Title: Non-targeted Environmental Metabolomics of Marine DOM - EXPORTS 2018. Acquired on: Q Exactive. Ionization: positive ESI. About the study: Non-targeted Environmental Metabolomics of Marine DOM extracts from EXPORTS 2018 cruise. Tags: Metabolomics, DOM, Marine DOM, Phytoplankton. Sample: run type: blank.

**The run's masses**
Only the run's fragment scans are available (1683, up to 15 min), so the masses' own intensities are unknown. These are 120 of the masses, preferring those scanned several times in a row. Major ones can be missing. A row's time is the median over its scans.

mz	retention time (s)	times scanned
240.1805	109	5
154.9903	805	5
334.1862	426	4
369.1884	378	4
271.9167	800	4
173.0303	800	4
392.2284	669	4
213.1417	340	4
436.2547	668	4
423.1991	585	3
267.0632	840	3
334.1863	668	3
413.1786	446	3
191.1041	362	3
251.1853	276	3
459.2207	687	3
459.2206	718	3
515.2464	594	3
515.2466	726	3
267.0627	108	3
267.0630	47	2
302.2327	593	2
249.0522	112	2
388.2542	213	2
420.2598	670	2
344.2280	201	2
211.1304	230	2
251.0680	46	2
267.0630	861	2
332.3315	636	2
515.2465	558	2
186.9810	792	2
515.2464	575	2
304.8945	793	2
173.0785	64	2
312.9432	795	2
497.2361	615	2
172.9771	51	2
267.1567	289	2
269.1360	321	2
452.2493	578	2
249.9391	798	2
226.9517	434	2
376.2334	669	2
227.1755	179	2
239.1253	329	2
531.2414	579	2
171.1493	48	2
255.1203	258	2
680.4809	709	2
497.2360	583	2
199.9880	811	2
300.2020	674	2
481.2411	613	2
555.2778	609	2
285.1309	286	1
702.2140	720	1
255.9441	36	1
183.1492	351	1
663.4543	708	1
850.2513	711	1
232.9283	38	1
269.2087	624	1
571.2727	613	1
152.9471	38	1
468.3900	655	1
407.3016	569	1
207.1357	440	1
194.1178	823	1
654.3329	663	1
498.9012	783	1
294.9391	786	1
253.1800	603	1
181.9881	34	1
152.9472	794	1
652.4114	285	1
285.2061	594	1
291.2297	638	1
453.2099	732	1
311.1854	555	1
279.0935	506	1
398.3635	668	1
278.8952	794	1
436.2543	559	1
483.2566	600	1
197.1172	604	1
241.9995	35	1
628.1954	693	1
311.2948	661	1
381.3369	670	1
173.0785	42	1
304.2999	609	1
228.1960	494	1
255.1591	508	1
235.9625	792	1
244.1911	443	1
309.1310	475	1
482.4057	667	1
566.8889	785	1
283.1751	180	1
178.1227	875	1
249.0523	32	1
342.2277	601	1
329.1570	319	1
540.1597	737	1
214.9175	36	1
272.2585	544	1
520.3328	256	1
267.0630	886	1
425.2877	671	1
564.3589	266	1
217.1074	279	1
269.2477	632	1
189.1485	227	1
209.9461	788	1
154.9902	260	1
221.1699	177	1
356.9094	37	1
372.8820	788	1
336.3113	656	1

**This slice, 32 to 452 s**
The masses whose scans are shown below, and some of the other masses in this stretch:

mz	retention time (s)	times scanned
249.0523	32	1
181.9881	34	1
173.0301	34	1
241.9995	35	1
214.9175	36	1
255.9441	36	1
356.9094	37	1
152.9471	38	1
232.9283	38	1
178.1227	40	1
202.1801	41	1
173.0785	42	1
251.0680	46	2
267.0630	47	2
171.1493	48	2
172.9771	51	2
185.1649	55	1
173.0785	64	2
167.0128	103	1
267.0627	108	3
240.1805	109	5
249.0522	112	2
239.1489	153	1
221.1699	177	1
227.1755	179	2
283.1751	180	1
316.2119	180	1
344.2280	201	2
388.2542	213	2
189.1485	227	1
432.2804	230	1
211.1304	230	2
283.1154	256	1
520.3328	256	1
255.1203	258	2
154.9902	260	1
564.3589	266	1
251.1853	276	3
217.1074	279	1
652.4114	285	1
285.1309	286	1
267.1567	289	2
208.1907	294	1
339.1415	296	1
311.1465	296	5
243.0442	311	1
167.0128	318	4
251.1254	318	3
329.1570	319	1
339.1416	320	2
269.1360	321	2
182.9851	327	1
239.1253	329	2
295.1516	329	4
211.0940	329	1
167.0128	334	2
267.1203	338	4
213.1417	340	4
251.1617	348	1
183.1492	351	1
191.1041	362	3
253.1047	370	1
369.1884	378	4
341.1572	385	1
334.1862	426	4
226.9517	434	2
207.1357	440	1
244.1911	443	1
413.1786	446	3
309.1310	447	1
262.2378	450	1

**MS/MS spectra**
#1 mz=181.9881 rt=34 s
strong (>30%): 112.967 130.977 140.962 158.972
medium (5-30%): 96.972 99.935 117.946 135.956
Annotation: Likely inorganic or metal-containing ion. Estimated probability 0.80.

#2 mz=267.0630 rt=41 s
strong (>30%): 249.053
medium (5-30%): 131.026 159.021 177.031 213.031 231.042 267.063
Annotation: [M+H]+ of C9H15O7P; best candidate, uncertain: 3-[bis(2-carboxyethyl)phosphoryl]propanoic acid, O=C(O)CCP(=O)(CCC(=O)O)CCC(=O)O. Estimated probability 0.55. Likely class: Carboxylic acids and derivatives.
Chance of each structure for C9H15O7P [M+H]+:
  0.55 3-[bis(2-carboxyethyl)phosphoryl]propanoic acid, O=C(O)CCP(=O)(CCC(=O)O)CCC(=O)O
  0.45 something else
Annotated peaks:
  267.063 C9H16O7P+ precursor
  249.053 C9H14O6P+
  231.042 C9H12O5P+
  213.031 C9H10O4P+
  177.031 C6H10O4P+
  159.021 C6H8O3P+

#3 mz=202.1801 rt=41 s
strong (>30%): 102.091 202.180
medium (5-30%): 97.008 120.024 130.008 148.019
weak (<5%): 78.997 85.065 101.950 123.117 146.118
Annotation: The ion is C11H24NO2+.

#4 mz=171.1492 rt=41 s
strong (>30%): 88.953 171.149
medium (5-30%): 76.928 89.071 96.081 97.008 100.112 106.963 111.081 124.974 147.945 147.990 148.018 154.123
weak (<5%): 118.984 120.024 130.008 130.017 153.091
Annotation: Tentative composition C9H19N2O+. Much of the strong signal is not assigned to this ion.

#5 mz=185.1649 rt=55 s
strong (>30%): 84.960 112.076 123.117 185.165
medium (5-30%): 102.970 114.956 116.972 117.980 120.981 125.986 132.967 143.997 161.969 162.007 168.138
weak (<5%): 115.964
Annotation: The ion is C10H21N2O+.

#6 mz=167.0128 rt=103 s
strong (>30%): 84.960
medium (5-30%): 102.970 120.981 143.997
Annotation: Likely inorganic or metal-containing ion. Estimated probability 0.80.

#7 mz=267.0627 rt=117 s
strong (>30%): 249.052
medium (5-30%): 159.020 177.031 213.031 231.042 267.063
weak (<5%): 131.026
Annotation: [M+H]+ of C9H15O7P; best candidate, uncertain: 3-[bis(2-carboxyethyl)phosphoryl]propanoic acid, O=C(O)CCP(=O)(CCC(=O)O)CCC(=O)O. Estimated probability 0.55. Likely class: Carboxylic acids and derivatives.
Chance of each structure for C9H15O7P [M+H]+:
  0.55 3-[bis(2-carboxyethyl)phosphoryl]propanoic acid, O=C(O)CCP(=O)(CCC(=O)O)CCC(=O)O
  0.45 something else
Annotated peaks:
  267.063 C9H16O7P+ precursor
  249.052 C9H14O6P+
  231.042 C9H12O5P+
  213.031 C9H10O4P+
  177.031 C6H10O4P+
  159.020 C6H8O3P+

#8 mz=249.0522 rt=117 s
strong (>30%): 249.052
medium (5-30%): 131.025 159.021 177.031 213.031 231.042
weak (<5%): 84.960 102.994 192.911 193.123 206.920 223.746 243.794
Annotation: Comes out with scan 7, and the two masses fit one molecule, C9H15O7P, as [M+H]+ there and [M+H-H2O]+ here. Going by this scan only: Likely calcium adduct ion: CaC7H15NO6+. Estimated probability 0.61.

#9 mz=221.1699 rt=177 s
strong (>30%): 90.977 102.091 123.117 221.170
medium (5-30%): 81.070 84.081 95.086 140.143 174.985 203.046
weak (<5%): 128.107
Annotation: Small ions: 102.091 C5H12NO+.

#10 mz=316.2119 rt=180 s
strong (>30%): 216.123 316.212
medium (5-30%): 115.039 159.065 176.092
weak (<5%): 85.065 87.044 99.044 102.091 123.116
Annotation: [M+H]+ of C16H29NO5; best candidate, uncertain: COC(=O)CCC(=O)OCCN1C(C)(C)CC(O)CC1(C)C. Estimated probability 0.66.
Chance of each structure for C16H29NO5 [M+H]+:
  0.66 COC(=O)CCC(=O)OCCN1C(C)(C)CC(O)CC1(C)C
  0.06 C=C(CC(=O)OC)OOCCN1C(C)(C)CC(O)CC1(C)C
  0.03 COC(=O)CCC(=O)OCCN1C(C)(C)CCC(O)C1(C)C
  0.25 something else
Annotated peaks:
  316.212 C16H30NO5+ precursor
  216.123 C10H18NO4+
  176.092 C7H14NO4+
  159.065 C7H11O4+
  123.116 C9H15+
  115.039 C5H7O3+
  102.091 C5H12NO+
  99.044 C5H7O2+
  87.044 C4H7O2+
  85.065 C5H9O+

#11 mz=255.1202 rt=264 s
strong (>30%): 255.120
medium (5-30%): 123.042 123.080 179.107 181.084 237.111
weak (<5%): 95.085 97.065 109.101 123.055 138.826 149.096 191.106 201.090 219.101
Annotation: Tentative composition C11H20NaO5+. A better scan would help confirm this. Estimated probability 0.79.
Annotated peaks:
  255.120 C11H20NaO5+ precursor
  179.107 C11H15O2+
  149.096 C10H13O+
  109.101 C8H13+
  97.065 C6H9O+
  95.085 C7H11+

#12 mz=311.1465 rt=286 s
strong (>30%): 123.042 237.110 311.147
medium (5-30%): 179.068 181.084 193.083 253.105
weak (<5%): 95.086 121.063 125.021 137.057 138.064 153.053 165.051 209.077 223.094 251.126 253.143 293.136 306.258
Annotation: Ion C14H24NaO6+, likely [M+Na]+ of C14H24O6; structure open. Estimated probability 0.85.
Annotated peaks:
  311.147 C14H24NaO6+ precursor
  293.136 C14H22NaO5+
  253.105 C11H18NaO5+
  251.126 C12H20NaO4+
  223.094 C10H16NaO4+
  153.053 C6H10NaO3+
  125.021 C4H6NaO3+
  121.063 C6H10NaO+
  95.086 C7H11+

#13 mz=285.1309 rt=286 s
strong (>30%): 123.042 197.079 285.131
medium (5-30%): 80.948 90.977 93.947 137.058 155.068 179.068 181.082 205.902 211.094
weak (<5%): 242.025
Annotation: Tentative composition C12H22NaO6+. Estimated probability 0.83.
Annotated peaks:
  285.131 C12H22NaO6+ precursor
  211.094 C9H16NaO4+
  197.079 C8H14NaO4+
  155.068 C6H12NaO3+

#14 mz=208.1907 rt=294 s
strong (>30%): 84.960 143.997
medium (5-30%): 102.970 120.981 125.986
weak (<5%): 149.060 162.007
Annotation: Tentative composition C10H26NO3+. This spectrum alone may not be enough to confirm it. Much of the strong signal is not assigned to this ion.

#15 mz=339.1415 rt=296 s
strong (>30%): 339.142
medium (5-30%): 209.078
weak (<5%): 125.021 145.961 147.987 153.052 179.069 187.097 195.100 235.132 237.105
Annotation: Ion C15H24NaO7+, likely [M+Na]+ of C15H24O7; structure open. Estimated probability 0.87.
Annotated peaks:
  339.142 C15H24NaO7+ precursor
  235.132 C12H20NaO3+
  209.078 C9H14NaO4+
  195.100 C9H16NaO3+
  187.097 C9H15O4+
  153.052 C6H10NaO3+
  125.021 C4H6NaO3+

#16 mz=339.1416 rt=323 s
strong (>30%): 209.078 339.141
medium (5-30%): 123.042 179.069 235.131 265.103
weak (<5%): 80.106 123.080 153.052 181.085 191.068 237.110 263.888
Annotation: Tentative composition C15H24NaO7+. Estimated probability 0.86.
Annotated peaks:
  339.141 C15H24NaO7+ precursor
  235.131 C12H20NaO3+
  209.078 C9H14NaO4+
  191.068 C9H12NaO3+
  153.052 C6H10NaO3+

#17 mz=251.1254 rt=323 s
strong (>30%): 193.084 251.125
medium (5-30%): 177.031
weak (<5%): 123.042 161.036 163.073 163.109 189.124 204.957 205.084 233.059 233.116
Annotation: Ion C12H20NaO4+, likely [M+Na]+ of C12H20O4; structure open. Estimated probability 0.71.
Annotated peaks:
  251.125 C12H20NaO4+ precursor
  205.084 C10H14NaO3+
  189.124 C11H18NaO+
  163.109 C9H16NaO+
  163.073 C8H12NaO2+

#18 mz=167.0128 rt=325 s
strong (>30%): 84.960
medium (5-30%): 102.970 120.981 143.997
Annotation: Likely inorganic or metal-containing ion. Estimated probability 0.80.

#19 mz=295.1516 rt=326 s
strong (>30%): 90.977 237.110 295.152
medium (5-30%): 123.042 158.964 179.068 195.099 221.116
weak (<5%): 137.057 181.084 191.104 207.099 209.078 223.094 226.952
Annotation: Tentative composition C14H24NaO5+. Estimated probability 0.58.
Annotated peaks:
  295.152 C14H24NaO5+ precursor
  223.094 C10H16NaO4+
  221.116 C11H18NaO3+
  209.078 C9H14NaO4+
  207.099 C10H16NaO3+
  195.099 C9H16NaO3+
  191.104 C10H16NaO2+

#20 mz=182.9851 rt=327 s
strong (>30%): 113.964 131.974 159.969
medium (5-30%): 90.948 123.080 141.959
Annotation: Likely inorganic or metal-containing ion. A better scan would help confirm this. Estimated probability 0.78.

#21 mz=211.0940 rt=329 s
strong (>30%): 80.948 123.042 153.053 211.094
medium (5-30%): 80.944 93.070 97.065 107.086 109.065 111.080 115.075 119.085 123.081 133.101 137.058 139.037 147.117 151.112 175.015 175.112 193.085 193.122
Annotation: Tentative composition C9H16NaO4+. Estimated probability 0.84.
Annotated peaks:
  211.094 C9H16NaO4+ precursor
  153.053 C6H10NaO3+
  139.037 C5H8NaO3+
  119.085 C9H11+
  115.075 C6H11O2+
  111.080 C7H11O+
  109.065 C7H9O+
  107.086 C8H11+
  97.065 C6H9O+
  93.070 C7H9+

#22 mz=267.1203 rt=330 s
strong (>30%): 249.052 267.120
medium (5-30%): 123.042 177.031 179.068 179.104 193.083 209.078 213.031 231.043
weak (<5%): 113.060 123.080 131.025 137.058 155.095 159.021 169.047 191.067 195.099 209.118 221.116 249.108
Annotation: Ion C12H20NaO5+, likely [M+Na]+ of C12H20O5; structure open. Estimated probability 0.75.
Annotated peaks:
  267.120 C12H20NaO5+ precursor
  221.116 C11H18NaO3+
  209.118 C12H17O3+
  209.078 C9H14NaO4+
  195.099 C9H16NaO3+
  191.067 C9H12NaO3+
  179.104 C9H16NaO2+
  169.047 C6H10NaO4+
  113.060 C6H9O2+

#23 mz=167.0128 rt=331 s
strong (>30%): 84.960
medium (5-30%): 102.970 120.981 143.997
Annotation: Likely inorganic or metal-containing ion. Estimated probability 0.80.

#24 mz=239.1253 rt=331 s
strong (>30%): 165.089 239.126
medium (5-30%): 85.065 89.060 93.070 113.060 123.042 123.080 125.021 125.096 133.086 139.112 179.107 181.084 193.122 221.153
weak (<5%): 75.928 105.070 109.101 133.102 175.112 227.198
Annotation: Ion C11H20NaO4+, likely [M+Na]+ of C11H20O4; structure open. Estimated probability 0.85.
Annotated peaks:
  239.126 C11H20NaO4+ precursor
  179.107 C11H15O2+
  165.089 C8H14NaO2+
  139.112 C9H15O+
  133.102 C10H13+
  133.086 C6H13O3+
  125.096 C8H13O+
  125.021 C4H6NaO3+
  113.060 C6H9O2+
  109.101 C8H13+
  105.070 C8H9+
  93.070 C7H9+
  89.060 C4H9O2+
  85.065 C5H9O+

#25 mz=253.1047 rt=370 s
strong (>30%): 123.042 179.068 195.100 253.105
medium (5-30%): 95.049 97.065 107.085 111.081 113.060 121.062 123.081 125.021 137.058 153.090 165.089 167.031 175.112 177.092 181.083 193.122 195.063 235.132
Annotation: Ion C11H18NaO5+, likely [M+Na]+ of C11H18O5; structure open. Estimated probability 0.83.
Annotated peaks:
  253.105 C11H18NaO5+ precursor
  195.100 C9H16NaO3+
  195.063 C8H12NaO4+
  177.092 C11H13O2+
  167.031 C6H8NaO4+
  165.089 C8H14NaO2+
  153.090 C9H13O2+
  125.021 C4H6NaO3+
  121.062 C6H10NaO+
  113.060 C6H9O2+
  111.081 C7H11O+
  107.085 C8H11+
  97.065 C6H9O+
  95.049 C6H7O+

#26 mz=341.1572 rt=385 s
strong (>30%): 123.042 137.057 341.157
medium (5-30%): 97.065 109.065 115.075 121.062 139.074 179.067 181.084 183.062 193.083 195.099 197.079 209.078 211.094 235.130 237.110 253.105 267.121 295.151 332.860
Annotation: Ion C15H26NaO7+, likely [M+Na]+ of C15H26O7; structure open. Estimated probability 0.73.
Annotated peaks:
  341.157 C15H26NaO7+ precursor
  295.151 C14H24NaO5+
  267.121 C12H20NaO5+
  253.105 C11H18NaO5+
  211.094 C9H16NaO4+
  209.078 C9H14NaO4+
  197.079 C8H14NaO4+
  195.099 C9H16NaO3+
  183.062 C7H12NaO4+
  139.074 C6H12NaO2+
  121.062 C6H10NaO+
  115.075 C6H11O2+
  109.065 C7H9O+
  97.065 C6H9O+

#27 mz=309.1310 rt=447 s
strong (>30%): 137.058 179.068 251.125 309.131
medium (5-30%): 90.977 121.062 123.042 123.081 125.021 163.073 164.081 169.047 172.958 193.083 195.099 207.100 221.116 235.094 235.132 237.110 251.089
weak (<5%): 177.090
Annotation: Ion C14H22NaO6+, likely [M+Na]+ of C14H22O6; structure open. Estimated probability 0.78.
Annotated peaks:
  309.131 C14H22NaO6+ precursor
  251.125 C12H20NaO4+
  251.089 C11H16NaO5+
  235.132 C12H20NaO3+
  235.094 C11H16NaO4+
  221.116 C11H18NaO3+
  207.100 C10H16NaO3+
  195.099 C9H16NaO3+
  177.090 C9H14NaO2+
  169.047 C6H10NaO4+
  163.073 C8H12NaO2+
  125.021 C4H6NaO3+
  121.062 C6H10NaO+

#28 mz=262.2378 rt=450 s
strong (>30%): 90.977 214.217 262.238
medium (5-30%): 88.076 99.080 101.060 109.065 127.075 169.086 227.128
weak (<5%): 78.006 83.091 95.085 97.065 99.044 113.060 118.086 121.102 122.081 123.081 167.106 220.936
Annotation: Tentative composition C14H32NO3+. Estimated probability 0.69.
Chance of each structure for C14H32NO3 [M]+:
  0.14 CCCCCCCCCC[N+](O)(CCO)CCO (in silico)
  0.86 something else
Annotated peaks:
  262.238 C14H32NO3+ precursor
  214.217 C13H28NO+
  127.075 C7H11O2+
  122.081 C4H12NO3+
  121.102 C9H13+
  118.086 C5H12NO2+
  113.060 C6H9O2+
  109.065 C7H9O+
  101.060 C5H9O2+
  99.080 C6H11O+
  99.044 C5H7O2+
  97.065 C6H9O+
  95.085 C7H11+
  88.076 C4H10NO+

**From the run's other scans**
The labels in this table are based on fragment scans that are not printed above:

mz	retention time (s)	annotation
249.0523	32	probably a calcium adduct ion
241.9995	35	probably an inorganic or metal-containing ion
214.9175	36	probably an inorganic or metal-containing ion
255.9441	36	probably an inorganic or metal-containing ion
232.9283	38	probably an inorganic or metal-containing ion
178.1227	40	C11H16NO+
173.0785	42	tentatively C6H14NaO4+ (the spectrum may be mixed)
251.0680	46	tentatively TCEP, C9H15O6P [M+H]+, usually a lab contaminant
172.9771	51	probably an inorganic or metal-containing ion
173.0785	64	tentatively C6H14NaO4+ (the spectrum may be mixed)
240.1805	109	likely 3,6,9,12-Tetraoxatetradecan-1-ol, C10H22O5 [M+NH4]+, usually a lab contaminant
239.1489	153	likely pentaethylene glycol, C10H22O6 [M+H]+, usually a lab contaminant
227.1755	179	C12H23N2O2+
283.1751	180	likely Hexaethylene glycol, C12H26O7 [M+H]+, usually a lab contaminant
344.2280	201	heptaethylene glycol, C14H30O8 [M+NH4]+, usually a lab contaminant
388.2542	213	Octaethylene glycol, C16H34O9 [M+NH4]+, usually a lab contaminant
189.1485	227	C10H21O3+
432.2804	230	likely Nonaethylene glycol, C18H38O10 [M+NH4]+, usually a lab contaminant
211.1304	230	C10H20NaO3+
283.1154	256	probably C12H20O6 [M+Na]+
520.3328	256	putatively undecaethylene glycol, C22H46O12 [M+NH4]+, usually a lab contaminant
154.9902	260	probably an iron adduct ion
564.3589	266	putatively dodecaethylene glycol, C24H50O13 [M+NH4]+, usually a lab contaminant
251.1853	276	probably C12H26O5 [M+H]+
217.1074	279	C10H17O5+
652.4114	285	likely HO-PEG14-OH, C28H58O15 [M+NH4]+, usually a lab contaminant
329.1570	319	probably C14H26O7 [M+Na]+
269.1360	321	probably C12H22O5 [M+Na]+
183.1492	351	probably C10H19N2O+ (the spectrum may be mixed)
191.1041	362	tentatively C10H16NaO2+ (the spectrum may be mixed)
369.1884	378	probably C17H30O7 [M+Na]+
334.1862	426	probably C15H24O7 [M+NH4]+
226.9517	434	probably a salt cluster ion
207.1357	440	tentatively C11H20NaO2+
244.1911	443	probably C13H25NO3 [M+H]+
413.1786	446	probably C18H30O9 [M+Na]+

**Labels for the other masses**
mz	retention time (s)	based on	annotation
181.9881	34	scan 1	probably an inorganic or metal-containing ion
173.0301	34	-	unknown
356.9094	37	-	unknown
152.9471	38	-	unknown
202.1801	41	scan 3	probably C11H24NO2+
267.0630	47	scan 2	tentatively 3-[bis(2-carboxyethyl)phosphoryl]propanoic acid, C9H15O7P [M+H]+
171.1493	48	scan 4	tentatively C9H19N2O+ (the spectrum may be mixed)
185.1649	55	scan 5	probably C10H21N2O+
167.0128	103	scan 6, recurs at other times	probably an inorganic or metal-containing ion (perhaps background, or a peak's tail)
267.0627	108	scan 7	tentatively 3-[bis(2-carboxyethyl)phosphoryl]propanoic acid, C9H15O7P [M+H]+
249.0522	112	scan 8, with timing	probably [M+H-H2O]+ of the molecule that gives 267.0627 (C9H15O7P)
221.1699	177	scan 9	unknown
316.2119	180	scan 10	tentatively COC(=O)CCC(=O)OCCN1C(C)(C)CC(O)CC1(C)C, C16H29NO5 [M+H]+, usually a lab contaminant
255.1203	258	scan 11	tentatively C11H20NaO5+
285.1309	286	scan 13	tentatively C12H22NaO6+
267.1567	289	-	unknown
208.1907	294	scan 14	tentatively C10H26NO3+ (the spectrum may be mixed)
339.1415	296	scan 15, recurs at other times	probably C15H24O7 [M+Na]+ (perhaps background, or a peak's tail)
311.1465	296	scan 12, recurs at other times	probably C14H24O6 [M+Na]+ (perhaps background, or a peak's tail)
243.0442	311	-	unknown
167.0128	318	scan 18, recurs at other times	probably an inorganic or metal-containing ion (perhaps background, or a peak's tail)
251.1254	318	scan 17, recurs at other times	probably C12H20O4 [M+Na]+ (perhaps background, or a peak's tail)
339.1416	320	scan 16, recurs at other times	tentatively C15H24NaO7+ (perhaps background, or a peak's tail)
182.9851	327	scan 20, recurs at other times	probably an inorganic or metal-containing ion (perhaps background, or a peak's tail)
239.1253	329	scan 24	probably C11H20O4 [M+Na]+
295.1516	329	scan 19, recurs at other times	tentatively C14H24NaO5+ (perhaps background, or a peak's tail)
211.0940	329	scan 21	tentatively C9H16NaO4+
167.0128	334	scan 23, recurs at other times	probably an inorganic or metal-containing ion (perhaps background, or a peak's tail)
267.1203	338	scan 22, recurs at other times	probably C12H20O5 [M+Na]+ (perhaps background, or a peak's tail)
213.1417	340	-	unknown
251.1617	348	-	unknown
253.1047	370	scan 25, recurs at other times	probably C11H18O5 [M+Na]+ (perhaps background, or a peak's tail)
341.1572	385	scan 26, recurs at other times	probably C15H26O7 [M+Na]+ (perhaps background, or a peak's tail)
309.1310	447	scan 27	probably C14H22O6 [M+Na]+
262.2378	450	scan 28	tentatively C14H32NO3+

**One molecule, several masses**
- At 108 s, 2 masses probably come from one molecule, tentatively 3-[bis(2-carboxyethyl)phosphoryl]propanoic acid (C9H15O7P): 267.0627 [M+H]+ and 249.0522 [M+H-H2O]+.